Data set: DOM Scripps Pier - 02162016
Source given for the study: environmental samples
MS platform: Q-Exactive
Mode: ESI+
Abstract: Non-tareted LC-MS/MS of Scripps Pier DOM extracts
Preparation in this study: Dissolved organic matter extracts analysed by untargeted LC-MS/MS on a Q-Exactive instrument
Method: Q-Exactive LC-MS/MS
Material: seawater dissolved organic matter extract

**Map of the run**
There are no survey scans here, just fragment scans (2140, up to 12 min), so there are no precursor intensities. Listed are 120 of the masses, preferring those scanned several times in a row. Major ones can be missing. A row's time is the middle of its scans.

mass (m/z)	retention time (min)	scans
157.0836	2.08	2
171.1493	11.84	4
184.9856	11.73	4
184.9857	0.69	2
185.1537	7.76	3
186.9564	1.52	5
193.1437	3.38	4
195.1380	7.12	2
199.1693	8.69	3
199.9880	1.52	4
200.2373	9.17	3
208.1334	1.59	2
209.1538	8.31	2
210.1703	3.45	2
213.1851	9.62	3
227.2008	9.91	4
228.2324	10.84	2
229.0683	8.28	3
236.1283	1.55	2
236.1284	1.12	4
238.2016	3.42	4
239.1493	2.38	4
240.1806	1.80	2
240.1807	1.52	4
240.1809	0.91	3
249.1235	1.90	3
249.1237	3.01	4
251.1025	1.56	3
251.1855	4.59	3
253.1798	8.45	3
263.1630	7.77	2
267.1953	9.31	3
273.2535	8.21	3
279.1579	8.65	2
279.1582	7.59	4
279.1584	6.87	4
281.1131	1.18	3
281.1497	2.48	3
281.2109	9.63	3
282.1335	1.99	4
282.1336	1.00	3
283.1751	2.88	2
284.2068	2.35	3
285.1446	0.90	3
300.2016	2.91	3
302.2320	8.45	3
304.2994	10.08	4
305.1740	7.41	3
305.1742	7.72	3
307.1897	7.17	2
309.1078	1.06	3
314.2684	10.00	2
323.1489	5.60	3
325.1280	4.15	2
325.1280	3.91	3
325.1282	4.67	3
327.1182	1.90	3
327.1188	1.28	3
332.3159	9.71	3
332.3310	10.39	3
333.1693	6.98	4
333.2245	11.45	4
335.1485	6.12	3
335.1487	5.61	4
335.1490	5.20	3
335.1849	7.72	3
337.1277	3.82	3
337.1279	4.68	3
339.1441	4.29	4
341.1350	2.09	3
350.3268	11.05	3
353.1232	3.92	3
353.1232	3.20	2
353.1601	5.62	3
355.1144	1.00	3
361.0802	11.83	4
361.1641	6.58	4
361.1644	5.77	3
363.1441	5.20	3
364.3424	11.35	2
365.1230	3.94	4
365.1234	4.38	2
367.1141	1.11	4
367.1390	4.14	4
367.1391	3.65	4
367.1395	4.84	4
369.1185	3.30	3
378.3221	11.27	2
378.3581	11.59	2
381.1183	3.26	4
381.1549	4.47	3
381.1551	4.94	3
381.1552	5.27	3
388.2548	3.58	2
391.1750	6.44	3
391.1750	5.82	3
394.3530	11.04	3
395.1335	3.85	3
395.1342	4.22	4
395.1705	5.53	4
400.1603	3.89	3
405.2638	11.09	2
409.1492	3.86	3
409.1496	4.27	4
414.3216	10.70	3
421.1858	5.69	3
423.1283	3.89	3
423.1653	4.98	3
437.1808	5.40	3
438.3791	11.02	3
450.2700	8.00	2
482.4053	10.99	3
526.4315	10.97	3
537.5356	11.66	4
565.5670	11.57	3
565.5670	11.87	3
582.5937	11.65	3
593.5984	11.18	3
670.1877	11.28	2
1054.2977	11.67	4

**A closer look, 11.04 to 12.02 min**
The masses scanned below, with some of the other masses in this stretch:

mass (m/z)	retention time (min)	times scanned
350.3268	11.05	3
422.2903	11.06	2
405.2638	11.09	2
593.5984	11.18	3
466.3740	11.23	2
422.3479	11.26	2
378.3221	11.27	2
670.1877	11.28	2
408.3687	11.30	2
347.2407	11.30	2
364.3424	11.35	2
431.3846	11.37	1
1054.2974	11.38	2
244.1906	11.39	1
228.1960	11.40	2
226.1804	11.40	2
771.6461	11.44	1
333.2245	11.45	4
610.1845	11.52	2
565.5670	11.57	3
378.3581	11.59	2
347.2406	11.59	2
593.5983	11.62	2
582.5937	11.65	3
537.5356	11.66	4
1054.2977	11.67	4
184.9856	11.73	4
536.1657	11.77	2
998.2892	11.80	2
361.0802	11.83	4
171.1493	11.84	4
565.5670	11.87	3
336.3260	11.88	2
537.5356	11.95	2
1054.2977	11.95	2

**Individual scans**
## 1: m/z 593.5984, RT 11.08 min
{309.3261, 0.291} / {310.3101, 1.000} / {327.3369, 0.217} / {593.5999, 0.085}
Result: Likely CCCCCCCCCCCCCCCCCC(=O)NCCNC(=O)CCCCCCCCCCCCCCCCC or a close isomer (C38H76N2O2, [M+H]+). Estimated probability 0.75. Class: Fatty Acyls.

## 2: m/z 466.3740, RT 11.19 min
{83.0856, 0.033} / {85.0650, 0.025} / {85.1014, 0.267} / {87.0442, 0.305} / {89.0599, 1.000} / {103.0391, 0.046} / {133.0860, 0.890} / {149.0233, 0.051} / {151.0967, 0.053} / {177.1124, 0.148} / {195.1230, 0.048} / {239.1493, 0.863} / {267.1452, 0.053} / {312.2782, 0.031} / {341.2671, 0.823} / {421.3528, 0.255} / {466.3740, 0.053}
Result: Ion C24H52NO7+, likely [M+NH4]+ of C24H48O7; structure open. Estimated probability 0.93. Class: Carboxylic acids and derivatives.

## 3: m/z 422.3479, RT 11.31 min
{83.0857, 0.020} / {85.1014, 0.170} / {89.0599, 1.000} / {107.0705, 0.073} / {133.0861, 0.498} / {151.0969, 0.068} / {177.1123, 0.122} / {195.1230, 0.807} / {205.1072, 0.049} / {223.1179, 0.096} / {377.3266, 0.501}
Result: Ion C22H48NO6+, likely [M+NH4]+ of C22H44O6; structure open. Estimated probability 0.94. Class: Carboxylic acids and derivatives.
Possible structures for C22H44O6 [M+NH4]+ (probability):
- 0.12 CCCCCCCCCCCCCOCCOCCOCCOCCOC=O (in silico)
- 0.88 not listed

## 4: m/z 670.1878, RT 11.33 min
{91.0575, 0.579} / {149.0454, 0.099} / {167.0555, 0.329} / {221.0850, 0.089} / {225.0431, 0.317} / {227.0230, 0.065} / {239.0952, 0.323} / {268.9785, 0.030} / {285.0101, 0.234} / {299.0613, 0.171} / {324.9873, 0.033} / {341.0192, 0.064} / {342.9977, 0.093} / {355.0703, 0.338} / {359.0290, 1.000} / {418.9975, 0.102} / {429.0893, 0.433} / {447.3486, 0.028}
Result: Likely siloxane background ion. Estimated probability 0.95.

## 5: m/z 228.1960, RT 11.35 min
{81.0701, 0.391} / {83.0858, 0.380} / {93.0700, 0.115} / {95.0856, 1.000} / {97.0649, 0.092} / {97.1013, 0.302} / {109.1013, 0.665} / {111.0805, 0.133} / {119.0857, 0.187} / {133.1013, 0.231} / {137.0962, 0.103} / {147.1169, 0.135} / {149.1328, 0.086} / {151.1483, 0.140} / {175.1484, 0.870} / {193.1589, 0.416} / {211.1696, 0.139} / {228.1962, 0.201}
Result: Composition C13H26NO2+; not identified further. Estimated probability 1.00. Class: Fatty Acyls.

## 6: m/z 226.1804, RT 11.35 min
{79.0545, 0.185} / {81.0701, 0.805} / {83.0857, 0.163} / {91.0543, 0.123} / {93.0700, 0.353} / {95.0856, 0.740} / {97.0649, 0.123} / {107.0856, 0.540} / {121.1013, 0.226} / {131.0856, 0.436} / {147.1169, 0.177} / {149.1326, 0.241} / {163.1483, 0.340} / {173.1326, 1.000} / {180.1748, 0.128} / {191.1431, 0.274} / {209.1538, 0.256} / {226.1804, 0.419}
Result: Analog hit: Brassylic acid | O=C(O)CCCCCCCCCCCC(=O)O | [M+H-H2O]+ | delta -0.9840 | +HN -O. Ion formula C13H24NO2+. Reads as O replaced by NH (such as acid to amide). The scaffold is a hypothesis.

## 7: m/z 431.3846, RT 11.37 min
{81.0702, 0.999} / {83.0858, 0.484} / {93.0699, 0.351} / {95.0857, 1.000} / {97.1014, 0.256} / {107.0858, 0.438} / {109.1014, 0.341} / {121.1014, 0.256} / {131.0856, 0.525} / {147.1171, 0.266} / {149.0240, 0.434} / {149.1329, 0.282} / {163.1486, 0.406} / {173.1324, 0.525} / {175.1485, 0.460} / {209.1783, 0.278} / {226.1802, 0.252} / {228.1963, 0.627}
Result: Low-mass fragments fit 173.1324 C13H17+, 131.0856 C10H11+, 95.0857 C7H11+, 83.0858 C6H11+, 81.0702 C6H9+. Candidate ion formulas, none certain: C24H51N2O4+, score 0.66.

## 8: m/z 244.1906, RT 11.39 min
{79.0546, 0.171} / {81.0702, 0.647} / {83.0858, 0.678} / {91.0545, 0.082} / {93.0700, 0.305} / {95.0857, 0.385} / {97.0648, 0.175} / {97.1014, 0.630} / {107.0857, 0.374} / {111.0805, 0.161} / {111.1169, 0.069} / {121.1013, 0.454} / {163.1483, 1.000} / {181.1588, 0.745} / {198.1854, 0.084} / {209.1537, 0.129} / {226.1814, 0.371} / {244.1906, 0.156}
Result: Composition C13H26NO3+; not identified further. Estimated probability 1.00.

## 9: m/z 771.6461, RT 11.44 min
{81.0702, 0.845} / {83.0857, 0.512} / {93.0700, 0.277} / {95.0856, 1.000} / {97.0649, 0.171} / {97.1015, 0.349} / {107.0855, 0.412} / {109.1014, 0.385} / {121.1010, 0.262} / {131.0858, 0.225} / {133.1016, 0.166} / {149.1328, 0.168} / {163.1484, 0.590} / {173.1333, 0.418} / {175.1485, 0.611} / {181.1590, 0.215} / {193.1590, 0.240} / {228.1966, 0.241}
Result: Low-mass fragments fit 173.1333 C13H17+, 163.1484 C12H19+, 95.0856 C7H11+, 83.0857 C6H11+, 81.0702 C6H9+.

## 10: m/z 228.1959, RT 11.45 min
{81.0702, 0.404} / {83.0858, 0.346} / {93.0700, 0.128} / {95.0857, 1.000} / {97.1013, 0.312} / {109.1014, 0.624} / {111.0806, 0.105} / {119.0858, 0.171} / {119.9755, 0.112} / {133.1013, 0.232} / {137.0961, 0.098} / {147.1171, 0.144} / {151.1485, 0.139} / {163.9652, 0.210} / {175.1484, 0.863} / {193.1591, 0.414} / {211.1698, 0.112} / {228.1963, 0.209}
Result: Composition C13H26NO2+; not identified further. Estimated probability 1.00. Class: Fatty Acyls.

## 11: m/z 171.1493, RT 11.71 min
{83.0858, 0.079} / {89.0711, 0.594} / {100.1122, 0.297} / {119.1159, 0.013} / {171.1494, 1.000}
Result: Ion C9H19N2O+, likely [M+H]+ of C9H18N2O; structure open. Estimated probability 0.98.
Possible structures for C9H18N2O [M+H]+ (probability):
- 0.24 1-Cyclohexyl-3-ethylurea, CCNC(=O)NC1CCCCC1
- 0.07 2-amino-N-cyclohexylpropanamide, CC(N)C(=O)NC1CCCCC1
- 0.69 not listed

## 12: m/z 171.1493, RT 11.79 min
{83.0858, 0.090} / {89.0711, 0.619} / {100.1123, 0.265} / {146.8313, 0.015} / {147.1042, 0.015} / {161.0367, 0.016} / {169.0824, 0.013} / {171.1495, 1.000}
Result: Ion C9H19N2O+, likely [M+H]+ of C9H18N2O; structure open. Estimated probability 0.98.
Possible structures for C9H18N2O [M+H]+ (probability):
- 0.24 1-Cyclohexyl-3-ethylurea, CCNC(=O)NC1CCCCC1
- 0.07 2-amino-N-cyclohexylpropanamide, CC(N)C(=O)NC1CCCCC1
- 0.69 not listed

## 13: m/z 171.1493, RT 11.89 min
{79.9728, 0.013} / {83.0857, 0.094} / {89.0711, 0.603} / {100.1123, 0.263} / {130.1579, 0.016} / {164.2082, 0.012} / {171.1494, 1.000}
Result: Ion C9H19N2O+, likely [M+H]+ of C9H18N2O; structure open. Estimated probability 0.98.
Possible structures for C9H18N2O [M+H]+ (probability):
- 0.24 1-Cyclohexyl-3-ethylurea, CCNC(=O)NC1CCCCC1
- 0.07 2-amino-N-cyclohexylpropanamide, CC(N)C(=O)NC1CCCCC1
- 0.69 not listed

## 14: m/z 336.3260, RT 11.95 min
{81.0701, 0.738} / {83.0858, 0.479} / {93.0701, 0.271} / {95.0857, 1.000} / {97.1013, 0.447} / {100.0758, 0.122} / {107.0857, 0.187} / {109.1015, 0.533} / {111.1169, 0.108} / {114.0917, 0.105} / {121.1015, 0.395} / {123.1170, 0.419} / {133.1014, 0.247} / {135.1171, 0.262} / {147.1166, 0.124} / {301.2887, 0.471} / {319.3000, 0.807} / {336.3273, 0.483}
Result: Composition C22H42NO+; not identified further. Estimated probability 0.99.

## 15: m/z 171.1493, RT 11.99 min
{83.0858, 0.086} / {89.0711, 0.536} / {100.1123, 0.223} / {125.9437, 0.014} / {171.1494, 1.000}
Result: Ion C9H19N2O+, likely [M+H]+ of C9H18N2O; structure open. Estimated probability 0.98.
Possible structures for C9H18N2O [M+H]+ (probability):
- 0.24 1-Cyclohexyl-3-ethylurea, CCNC(=O)NC1CCCCC1
- 0.07 2-amino-N-cyclohexylpropanamide, CC(N)C(=O)NC1CCCCC1
- 0.69 not listed

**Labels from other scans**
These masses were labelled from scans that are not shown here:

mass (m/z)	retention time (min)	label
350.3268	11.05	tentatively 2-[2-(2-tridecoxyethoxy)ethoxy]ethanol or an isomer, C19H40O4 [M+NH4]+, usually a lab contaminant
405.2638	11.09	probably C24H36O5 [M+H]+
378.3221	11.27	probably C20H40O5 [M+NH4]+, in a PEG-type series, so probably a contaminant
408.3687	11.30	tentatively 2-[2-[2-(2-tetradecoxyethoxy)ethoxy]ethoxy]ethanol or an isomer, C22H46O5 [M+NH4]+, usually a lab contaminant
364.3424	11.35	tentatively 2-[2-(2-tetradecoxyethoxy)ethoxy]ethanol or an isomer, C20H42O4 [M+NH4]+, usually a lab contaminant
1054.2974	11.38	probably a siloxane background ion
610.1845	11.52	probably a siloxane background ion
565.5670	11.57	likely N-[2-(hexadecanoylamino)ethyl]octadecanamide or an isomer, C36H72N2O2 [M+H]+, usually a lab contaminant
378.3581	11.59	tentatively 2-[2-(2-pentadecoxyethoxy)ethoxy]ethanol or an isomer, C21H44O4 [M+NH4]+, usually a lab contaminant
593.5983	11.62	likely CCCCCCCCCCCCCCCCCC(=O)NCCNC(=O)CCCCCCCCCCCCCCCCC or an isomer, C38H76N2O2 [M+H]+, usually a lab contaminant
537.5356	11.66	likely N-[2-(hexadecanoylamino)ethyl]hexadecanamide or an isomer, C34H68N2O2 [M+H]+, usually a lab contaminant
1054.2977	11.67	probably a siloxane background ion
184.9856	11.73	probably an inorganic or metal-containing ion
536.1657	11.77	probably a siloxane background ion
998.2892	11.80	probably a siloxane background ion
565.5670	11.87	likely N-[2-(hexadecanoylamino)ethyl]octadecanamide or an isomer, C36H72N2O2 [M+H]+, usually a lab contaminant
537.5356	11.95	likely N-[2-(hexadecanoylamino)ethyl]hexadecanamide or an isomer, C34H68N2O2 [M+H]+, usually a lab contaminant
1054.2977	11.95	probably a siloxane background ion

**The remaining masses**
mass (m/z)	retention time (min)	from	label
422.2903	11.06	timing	probably [M+NH4]+ of the molecule that gives 405.2638 (C24H36O5)
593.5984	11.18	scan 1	likely CCCCCCCCCCCCCCCCCC(=O)NCCNC(=O)CCCCCCCCCCCCCCCCC or an isomer, C38H76N2O2 [M+H]+, usually a lab contaminant
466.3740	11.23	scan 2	probably C24H48O7 [M+NH4]+, in a PEG-type series, so probably a contaminant
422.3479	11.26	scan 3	probably C22H44O6 [M+NH4]+, in a PEG-type series, so probably a contaminant
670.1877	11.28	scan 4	probably a siloxane background ion
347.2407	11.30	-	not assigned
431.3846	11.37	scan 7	not assigned
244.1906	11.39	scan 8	C13H26NO3+
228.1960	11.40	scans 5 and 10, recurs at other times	C13H26NO2+ (perhaps background, or a peak's tail)
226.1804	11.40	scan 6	C13H24NO2+
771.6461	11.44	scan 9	not assigned
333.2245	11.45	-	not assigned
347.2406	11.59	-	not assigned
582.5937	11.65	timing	probably [M+NH4]+ of the molecule that gives 565.5670 (likely N-[2-(hexadecanoylamino)ethyl]octadecanamide or an isomer), usually a lab contaminant
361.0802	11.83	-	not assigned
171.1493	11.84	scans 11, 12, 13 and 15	probably C9H18N2O [M+H]+
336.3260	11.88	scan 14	C22H42NO+

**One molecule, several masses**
- At 11.09 min, 2 masses probably come from one molecule, C24H36O5: 405.2638 [M+H]+ and 422.2903 [M+NH4]+.
- At 11.57 min, 2 masses probably come from one molecule, likely N-[2-(hexadecanoylamino)ethyl]octadecanamide or an isomer (C36H72N2O2), usually a lab contaminant: 565.5670 [M+H]+ and 582.5937 [M+NH4]+.